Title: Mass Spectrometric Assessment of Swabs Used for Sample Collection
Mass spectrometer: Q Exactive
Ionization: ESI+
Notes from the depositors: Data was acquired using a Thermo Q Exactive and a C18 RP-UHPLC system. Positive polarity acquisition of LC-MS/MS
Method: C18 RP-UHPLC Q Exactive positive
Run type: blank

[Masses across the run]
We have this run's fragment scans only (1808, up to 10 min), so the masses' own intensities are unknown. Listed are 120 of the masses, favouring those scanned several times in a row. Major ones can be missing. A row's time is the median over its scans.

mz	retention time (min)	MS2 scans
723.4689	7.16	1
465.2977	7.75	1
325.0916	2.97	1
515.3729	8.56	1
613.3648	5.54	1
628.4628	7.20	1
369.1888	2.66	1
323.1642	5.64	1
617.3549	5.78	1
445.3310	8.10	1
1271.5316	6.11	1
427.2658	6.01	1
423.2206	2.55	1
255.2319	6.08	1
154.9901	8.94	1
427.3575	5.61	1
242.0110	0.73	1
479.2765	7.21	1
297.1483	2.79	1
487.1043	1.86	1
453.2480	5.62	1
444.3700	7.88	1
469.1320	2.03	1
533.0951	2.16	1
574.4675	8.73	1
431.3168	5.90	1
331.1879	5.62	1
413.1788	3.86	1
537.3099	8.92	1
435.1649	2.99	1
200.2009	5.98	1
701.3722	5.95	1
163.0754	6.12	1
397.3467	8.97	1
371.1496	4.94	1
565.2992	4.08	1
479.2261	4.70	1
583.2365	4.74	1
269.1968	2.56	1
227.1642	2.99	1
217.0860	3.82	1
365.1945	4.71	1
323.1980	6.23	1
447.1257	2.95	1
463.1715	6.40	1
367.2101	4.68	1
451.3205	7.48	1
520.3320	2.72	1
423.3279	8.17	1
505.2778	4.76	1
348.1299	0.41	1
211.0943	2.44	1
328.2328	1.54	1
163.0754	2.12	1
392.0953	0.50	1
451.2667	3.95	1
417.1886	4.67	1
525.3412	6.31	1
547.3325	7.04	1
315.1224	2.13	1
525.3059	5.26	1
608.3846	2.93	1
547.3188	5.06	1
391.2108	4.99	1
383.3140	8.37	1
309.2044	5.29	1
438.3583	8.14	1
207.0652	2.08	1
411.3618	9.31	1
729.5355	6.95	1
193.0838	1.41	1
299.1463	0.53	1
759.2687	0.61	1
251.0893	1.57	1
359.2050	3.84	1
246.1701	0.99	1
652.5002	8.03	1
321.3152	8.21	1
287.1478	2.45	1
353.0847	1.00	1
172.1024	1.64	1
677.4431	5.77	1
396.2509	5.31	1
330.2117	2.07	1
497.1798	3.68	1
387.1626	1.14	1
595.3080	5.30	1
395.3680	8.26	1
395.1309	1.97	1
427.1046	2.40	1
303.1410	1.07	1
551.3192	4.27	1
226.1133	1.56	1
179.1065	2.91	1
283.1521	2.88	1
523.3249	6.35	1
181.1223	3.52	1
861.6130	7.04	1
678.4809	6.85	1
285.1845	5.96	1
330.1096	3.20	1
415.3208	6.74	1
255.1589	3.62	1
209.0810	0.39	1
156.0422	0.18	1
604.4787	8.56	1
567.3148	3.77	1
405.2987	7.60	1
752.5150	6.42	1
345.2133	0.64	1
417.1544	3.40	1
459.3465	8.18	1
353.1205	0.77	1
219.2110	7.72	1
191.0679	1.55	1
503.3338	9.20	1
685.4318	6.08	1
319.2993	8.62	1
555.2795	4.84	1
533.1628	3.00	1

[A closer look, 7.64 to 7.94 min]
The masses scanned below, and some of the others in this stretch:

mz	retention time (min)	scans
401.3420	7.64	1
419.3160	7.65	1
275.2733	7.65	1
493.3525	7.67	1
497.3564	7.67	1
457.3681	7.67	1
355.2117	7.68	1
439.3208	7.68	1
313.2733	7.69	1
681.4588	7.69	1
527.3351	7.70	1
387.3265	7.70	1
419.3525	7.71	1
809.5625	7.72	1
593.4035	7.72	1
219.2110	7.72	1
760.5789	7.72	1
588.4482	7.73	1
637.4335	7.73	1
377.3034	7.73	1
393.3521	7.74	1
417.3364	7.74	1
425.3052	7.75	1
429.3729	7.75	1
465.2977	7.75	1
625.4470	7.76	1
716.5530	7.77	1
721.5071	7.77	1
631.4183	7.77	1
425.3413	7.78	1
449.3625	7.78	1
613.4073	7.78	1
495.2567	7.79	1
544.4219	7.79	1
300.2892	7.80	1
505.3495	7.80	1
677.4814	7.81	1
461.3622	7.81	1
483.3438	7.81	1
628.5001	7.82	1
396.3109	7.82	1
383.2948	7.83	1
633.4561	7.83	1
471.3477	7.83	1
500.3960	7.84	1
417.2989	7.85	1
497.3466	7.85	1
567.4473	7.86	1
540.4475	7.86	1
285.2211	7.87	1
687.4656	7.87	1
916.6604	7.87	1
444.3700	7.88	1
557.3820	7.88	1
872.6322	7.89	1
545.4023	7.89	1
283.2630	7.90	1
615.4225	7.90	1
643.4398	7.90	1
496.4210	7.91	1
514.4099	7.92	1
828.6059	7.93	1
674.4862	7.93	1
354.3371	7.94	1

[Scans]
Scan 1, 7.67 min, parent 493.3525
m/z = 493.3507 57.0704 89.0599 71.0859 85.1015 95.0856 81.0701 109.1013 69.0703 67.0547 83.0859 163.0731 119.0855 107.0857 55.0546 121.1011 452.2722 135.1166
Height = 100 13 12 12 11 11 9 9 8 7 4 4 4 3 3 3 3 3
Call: Best ion formula, uncertain: C29H49O6+. This ion alone may not settle the call.

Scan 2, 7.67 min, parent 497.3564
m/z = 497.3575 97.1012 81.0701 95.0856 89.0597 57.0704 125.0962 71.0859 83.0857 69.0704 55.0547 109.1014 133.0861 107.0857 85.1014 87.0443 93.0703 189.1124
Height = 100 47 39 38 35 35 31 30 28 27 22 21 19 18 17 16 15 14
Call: Low-mass fragments fit 97.1012 C7H13+, 95.0856 C7H11+, 89.0597 C4H9O2+, 81.0701 C6H9+, 57.0704 C4H9+. Ranked ion formulas (unconfirmed): C27H49N2O6+, score 0.14.

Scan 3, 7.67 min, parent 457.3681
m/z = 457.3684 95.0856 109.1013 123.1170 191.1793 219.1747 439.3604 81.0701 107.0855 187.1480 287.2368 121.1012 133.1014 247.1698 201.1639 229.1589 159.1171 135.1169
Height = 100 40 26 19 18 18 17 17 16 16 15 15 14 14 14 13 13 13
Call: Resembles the [M+H]+ spectrum of 2a-Acetoxy-3,22-stictandione (CC(=O)OC1CC2(C)C(CCC3(C)C2CCC2C4(C)CCC(C)(C)C(=O)C4CCC23C)C(C)(C)C1=O, m/z 499.3782); the precursor differs by -C2H2O. (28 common, 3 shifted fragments) Likely C30H48O3, observed as [M+H]+. The scaffold is a hypothesis.

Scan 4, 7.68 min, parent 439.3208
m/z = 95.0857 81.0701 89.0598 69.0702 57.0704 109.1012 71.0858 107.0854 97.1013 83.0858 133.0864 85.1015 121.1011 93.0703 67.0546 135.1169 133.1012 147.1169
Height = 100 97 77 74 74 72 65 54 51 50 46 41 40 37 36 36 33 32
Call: Low-mass fragments fit 95.0857 C7H11+, 89.0598 C4H9O2+, 81.0701 C6H9+, 69.0702 C5H9+, 57.0704 C4H9+. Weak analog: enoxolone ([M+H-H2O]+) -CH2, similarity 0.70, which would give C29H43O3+.

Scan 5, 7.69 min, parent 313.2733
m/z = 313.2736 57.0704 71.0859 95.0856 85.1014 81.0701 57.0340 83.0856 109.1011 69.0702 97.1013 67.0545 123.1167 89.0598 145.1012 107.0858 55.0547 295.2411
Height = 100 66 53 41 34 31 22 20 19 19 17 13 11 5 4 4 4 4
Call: Ion formula C19H37O3+; adduct and structure open. Class: Glycerolipids.

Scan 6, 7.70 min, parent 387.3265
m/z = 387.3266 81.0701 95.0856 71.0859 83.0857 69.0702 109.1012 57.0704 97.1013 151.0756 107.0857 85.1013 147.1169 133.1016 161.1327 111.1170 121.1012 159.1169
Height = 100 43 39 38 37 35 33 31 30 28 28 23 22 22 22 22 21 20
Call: Best ion formula, uncertain: C26H43O2+.

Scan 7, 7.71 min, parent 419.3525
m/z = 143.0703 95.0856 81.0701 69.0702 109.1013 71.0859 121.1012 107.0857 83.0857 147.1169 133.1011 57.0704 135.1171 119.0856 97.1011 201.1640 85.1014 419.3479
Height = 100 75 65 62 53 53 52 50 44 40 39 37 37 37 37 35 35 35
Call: Ion formula C27H47O3+; adduct and structure open.

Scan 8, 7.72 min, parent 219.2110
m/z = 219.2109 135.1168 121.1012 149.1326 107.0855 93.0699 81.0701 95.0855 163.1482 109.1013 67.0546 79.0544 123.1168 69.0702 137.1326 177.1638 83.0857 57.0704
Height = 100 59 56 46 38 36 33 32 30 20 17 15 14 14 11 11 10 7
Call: Ion formula C16H27+; adduct and structure open.

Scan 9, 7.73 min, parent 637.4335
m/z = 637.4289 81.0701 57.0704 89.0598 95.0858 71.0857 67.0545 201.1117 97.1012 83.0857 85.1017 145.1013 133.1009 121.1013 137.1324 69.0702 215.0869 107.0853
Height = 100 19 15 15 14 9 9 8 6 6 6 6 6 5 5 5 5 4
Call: Low-mass fragments fit 95.0858 C7H11+, 89.0598 C4H9O2+, 81.0701 C6H9+, 71.0857 C5H11+, 57.0704 C4H9+.

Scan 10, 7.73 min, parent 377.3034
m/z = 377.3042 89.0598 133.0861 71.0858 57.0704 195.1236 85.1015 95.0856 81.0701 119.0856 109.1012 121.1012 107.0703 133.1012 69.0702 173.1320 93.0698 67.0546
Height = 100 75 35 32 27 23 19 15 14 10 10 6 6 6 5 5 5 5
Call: Assigned ions: 85.1015 C6H13+, 71.0858 C5H11+, 57.0704 C4H9+. Ion formula C24H41O3+; adduct and structure open.

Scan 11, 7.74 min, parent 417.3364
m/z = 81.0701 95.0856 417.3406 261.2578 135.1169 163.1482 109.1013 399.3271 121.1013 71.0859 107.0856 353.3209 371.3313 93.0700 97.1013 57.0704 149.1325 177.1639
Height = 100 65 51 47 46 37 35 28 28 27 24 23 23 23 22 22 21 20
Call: Assigned ions: 163.1482 C12H19+, 135.1169 C10H15+, 95.0856 C7H11+, 81.0701 C6H9+. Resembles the [M+H-H2O]+ spectrum of cholestan-6-oxo-3,5-diol (LMST01010126) (CC(C)CCCC(C)C1CCC2C3CC(=O)C4(O)CC(O)CCC4(C)C3CCC12C, m/z 401.3414); the precursor differs by +O. 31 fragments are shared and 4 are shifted. Ion formula C27H45O3+. Treat the relationship as a lead only.

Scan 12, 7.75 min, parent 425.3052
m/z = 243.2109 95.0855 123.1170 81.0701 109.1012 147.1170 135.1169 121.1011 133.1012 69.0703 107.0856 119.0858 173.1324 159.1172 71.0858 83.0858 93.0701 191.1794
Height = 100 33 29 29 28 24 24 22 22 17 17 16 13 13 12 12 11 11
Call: Fragment formulas: 243.2109 C18H27+, 123.1170 C9H15+, 95.0855 C7H11+, 81.0701 C6H9+. Best ion formula, uncertain: C28H41O3+.

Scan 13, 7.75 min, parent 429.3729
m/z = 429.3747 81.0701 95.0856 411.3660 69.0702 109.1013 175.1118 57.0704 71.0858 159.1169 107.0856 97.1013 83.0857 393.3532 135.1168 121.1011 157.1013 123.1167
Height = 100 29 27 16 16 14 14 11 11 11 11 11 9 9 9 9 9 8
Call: C29H49O2+; most likely C29H48O2 as [M+H]+. No structure assigned. Class: Steroids and steroid derivatives.
Candidates for C29H48O2 [M+H]+, with the chance of each: 46% CCC(CCC(C)C1CCC2C3C(=O)C=C4CC(O)CCC4(C)C3CCC12C)C(C)C; 8% Stigmastane-3,6-dione, CCC(CCC(C)C1CCC2C3CC(=O)C4CC(=O)CCC4(C)C3CCC12C)C(C)C; 4% CCC(CCC(C)C1CCC2C3C(C=O)=C4CC(O)CCC4(C)C3CCC12C)C(C)C; 3% CCC(CCC(C)C1CCC2C3C(=O)C(=O)C4CCCCC4(C)C3CCC12C)C(C)C; 39% none of these

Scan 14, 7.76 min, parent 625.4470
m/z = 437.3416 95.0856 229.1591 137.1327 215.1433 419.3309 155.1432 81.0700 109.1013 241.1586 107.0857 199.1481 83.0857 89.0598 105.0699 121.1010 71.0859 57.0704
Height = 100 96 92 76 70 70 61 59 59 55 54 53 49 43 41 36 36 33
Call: Ion formula C39H61O6+; adduct and structure open.

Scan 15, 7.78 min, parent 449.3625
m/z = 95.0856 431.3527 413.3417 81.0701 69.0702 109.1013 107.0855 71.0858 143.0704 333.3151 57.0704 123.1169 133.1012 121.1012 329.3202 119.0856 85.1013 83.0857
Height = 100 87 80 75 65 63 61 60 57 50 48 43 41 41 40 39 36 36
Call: Ion formula C28H49O4+; adduct and structure open.

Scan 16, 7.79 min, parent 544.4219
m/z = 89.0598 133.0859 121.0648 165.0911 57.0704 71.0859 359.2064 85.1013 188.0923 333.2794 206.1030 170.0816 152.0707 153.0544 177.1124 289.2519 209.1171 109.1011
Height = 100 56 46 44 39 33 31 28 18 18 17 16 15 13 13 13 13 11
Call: C30H58NO7+; most likely C30H54O7 as [M+NH4]+. No structure assigned.

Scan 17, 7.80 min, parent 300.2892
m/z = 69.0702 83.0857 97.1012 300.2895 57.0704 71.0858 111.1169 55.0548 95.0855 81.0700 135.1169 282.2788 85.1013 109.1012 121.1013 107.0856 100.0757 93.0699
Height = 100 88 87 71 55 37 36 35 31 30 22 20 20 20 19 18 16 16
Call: Assigned ions: 111.1169 C8H15+, 97.1012 C7H13+, 83.0857 C6H11+, 71.0858 C5H11+, 69.0702 C5H9+, 57.0704 C4H9+. Ion formula C18H38NO2+; adduct and structure open.

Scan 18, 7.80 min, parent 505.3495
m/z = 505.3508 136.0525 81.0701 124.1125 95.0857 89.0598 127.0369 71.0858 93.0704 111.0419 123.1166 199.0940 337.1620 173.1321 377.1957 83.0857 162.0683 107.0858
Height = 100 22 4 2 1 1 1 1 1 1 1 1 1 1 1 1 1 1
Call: Best ion formula, uncertain: C30H49O6+. A better scan would help confirm this.

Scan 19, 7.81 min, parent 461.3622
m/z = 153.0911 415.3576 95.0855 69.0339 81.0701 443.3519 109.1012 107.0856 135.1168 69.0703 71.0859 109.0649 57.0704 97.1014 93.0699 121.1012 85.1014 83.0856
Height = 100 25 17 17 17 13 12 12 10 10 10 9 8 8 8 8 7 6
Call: Ion formula C29H49O4+; adduct and structure open.

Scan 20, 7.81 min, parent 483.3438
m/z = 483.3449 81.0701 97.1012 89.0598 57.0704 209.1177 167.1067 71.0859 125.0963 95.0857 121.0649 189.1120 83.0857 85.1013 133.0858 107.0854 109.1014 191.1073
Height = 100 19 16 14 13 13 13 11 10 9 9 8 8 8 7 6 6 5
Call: Ion formula C29H48NaO4+; adduct and structure open. This ion alone may not settle the call.

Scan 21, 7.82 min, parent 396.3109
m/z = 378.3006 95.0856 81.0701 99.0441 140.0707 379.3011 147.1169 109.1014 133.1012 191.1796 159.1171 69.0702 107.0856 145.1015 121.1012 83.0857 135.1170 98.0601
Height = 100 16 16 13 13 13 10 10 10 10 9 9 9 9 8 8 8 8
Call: Ion formula C23H42NO4+; adduct and structure open.

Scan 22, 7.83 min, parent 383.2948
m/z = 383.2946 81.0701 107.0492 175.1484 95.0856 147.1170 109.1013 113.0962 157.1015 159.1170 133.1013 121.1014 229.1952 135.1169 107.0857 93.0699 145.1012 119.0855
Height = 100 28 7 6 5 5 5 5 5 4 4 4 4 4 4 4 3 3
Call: Ion formula C26H39O2+; adduct and structure open.

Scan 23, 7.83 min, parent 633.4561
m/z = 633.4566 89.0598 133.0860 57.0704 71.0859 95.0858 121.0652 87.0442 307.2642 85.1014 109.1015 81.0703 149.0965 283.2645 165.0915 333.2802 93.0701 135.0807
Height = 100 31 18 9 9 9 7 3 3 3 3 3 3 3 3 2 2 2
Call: C32H66NaO10+; most likely C32H66O10 as [M+Na]+. No structure assigned. This ion alone may not settle the call.

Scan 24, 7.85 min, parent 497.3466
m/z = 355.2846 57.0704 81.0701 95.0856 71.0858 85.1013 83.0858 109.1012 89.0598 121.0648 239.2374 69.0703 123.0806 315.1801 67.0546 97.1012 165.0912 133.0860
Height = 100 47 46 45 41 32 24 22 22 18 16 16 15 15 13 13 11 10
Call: Best ion formula, uncertain: C28H49O7+.

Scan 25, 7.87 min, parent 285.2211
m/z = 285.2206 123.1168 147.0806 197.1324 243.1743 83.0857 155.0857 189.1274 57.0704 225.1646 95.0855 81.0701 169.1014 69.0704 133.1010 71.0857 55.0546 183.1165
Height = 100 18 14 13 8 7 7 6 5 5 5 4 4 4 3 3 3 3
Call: C20H29O+; most likely C20H28O as [M+H]+. No structure assigned.
Candidates for C20H28O [M+H]+, with the chance of each: 49% 7-Dehydroabietanone, CC(C)c1ccc2c(c1)C(=O)CC1C(C)(C)CCCC21C; 51% none of these

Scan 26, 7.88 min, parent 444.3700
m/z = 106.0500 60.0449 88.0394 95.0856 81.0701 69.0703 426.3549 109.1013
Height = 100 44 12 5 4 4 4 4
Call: Low-mass fragments fit 106.0500 C3H8NO3+, 88.0394 C3H6NO2+, 60.0449 C2H6NO+.

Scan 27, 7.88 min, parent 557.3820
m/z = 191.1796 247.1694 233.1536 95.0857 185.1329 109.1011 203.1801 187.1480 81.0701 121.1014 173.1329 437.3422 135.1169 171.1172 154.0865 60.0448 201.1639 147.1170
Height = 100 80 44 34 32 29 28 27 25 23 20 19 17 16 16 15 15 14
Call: C34H53O6+; most likely C34H52O6 as [M+H]+. No structure assigned.

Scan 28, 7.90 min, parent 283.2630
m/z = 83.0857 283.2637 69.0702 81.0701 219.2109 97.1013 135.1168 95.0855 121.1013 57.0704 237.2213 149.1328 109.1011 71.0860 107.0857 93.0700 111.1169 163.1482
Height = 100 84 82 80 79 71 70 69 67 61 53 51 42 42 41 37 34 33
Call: Fragment formulas: 219.2109 C16H27+, 135.1168 C10H15+, 97.1013 C7H13+, 83.0857 C6H11+, 81.0701 C6H9+, 69.0702 C5H9+. [M+H]+ of FA 18:1, C18H34O2; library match, given at the level the spectrum supports. The chain is known only by its carbons and double bonds.

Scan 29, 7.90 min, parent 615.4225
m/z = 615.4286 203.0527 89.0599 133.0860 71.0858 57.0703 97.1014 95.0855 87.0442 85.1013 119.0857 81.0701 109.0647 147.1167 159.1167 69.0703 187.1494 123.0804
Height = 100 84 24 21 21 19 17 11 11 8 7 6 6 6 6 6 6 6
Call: Low-mass fragments fit 133.0860 C6H13O3+, 97.1014 C7H13+, 89.0599 C4H9O2+, 71.0858 C5H11+, 57.0703 C4H9+. Ranked ion formulas (unconfirmed): C35H60NaO7+, score 0.12.

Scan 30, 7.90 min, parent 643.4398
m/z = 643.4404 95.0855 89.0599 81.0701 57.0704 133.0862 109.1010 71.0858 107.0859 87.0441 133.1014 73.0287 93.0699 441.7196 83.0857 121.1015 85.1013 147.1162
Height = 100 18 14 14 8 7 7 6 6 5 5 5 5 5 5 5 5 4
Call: Low-mass fragments fit 133.0862 C6H13O3+, 95.0855 C7H11+, 89.0599 C4H9O2+, 81.0701 C6H9+, 57.0704 C4H9+. Ranked ion formulas (unconfirmed): C35H63O10+, score 0.20.

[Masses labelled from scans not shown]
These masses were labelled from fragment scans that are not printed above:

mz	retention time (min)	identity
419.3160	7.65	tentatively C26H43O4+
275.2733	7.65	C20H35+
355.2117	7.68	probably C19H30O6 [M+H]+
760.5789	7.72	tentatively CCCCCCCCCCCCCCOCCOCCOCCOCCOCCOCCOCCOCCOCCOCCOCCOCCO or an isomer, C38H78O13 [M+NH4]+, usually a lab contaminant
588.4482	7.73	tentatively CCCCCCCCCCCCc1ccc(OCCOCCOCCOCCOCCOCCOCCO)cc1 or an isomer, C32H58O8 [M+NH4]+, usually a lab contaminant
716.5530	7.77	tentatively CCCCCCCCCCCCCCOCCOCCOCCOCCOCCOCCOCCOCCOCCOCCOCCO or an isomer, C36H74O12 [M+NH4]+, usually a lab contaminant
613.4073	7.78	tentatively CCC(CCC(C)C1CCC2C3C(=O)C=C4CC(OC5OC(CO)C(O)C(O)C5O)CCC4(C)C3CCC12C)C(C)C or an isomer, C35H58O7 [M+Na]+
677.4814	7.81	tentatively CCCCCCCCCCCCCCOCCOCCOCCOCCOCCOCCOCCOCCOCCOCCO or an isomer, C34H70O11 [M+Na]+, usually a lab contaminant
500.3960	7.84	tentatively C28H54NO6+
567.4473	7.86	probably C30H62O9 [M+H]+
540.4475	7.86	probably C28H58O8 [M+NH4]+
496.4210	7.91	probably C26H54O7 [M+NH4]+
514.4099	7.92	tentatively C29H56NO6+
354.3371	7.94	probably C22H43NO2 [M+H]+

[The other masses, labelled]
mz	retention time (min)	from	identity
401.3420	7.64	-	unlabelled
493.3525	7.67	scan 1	tentatively C29H49O6+
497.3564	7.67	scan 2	unlabelled
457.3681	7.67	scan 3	probably C30H48O3 [M+H]+
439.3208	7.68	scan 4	unlabelled
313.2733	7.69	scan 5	C19H37O3+
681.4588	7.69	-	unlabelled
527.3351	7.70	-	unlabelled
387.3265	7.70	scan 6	tentatively C26H43O2+
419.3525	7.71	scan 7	C27H47O3+
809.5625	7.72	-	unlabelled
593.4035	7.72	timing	probably [M+Na]+ of the molecule that gives 588.4482 (tentatively CCCCCCCCCCCCc1ccc(OCCOCCOCCOCCOCCOCCOCCO)cc1 or an isomer), usually a lab contaminant
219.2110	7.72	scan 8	C16H27+
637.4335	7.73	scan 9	unlabelled
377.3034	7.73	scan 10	C24H41O3+
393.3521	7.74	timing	probably [M+H-2H2O]+ of the molecule that gives 429.3729 (C29H48O2)
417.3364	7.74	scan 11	C27H45O3+
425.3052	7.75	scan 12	tentatively C28H41O3+
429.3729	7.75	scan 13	probably C29H48O2 [M+H]+
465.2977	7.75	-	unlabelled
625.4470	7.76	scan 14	C39H61O6+
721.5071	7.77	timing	probably [M+Na]+ of the molecule that gives 716.5530 (C36H74O12), usually a lab contaminant
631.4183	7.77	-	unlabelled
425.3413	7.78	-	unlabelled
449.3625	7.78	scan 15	C28H49O4+
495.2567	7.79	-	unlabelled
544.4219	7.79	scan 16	probably C30H54O7 [M+NH4]+
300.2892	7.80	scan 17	C18H38NO2+
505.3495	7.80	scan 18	tentatively C30H49O6+
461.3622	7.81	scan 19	C29H49O4+
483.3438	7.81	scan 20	probably C29H48NaO4+
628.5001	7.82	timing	probably [M+NH4]+ of the molecule that gives 633.4561 (C32H66O10)
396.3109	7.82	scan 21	C23H42NO4+
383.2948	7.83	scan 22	C26H39O2+
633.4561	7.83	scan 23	probably C32H66O10 [M+Na]+
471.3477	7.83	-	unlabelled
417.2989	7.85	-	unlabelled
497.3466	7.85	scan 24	tentatively C28H49O7+
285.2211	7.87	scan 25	probably C20H28O [M+H]+
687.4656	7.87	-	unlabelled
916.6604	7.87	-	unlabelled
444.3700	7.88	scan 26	unlabelled
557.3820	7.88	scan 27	probably C34H52O6 [M+H]+
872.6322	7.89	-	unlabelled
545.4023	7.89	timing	probably [M+Na]+ of the molecule that gives 540.4475 (C28H58O8)
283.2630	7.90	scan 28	putatively FA 18:1, C18H34O2 [M+H]+
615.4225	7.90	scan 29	unlabelled
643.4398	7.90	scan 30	unlabelled
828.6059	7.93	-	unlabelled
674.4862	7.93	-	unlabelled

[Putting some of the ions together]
- At 7.73 min, 2 masses probably come from one molecule, tentatively CCCCCCCCCCCCc1ccc(OCCOCCOCCOCCOCCOCCOCCO)cc1 or an isomer (C32H58O8), usually a lab contaminant: 588.4482 [M+NH4]+ and 593.4035 [M+Na]+.
- At 7.75 min, 2 masses probably come from one molecule, C29H48O2: 429.3729 [M+H]+ and 393.3521 [M+H-2H2O]+.
- At 7.77 min, 2 masses probably come from one molecule, tentatively CCCCCCCCCCCCCCOCCOCCOCCOCCOCCOCCOCCOCCOCCOCCOCCO or an isomer (C36H74O12), usually a lab contaminant: 716.5530 [M+NH4]+ and 721.5071 [M+Na]+.
- At 7.83 min, 2 masses probably come from one molecule, C32H66O10: 633.4561 [M+Na]+ and 628.5001 [M+NH4]+.
- At 7.86 min, 2 masses probably come from one molecule, C28H58O8: 540.4475 [M+NH4]+ and 545.4023 [M+Na]+.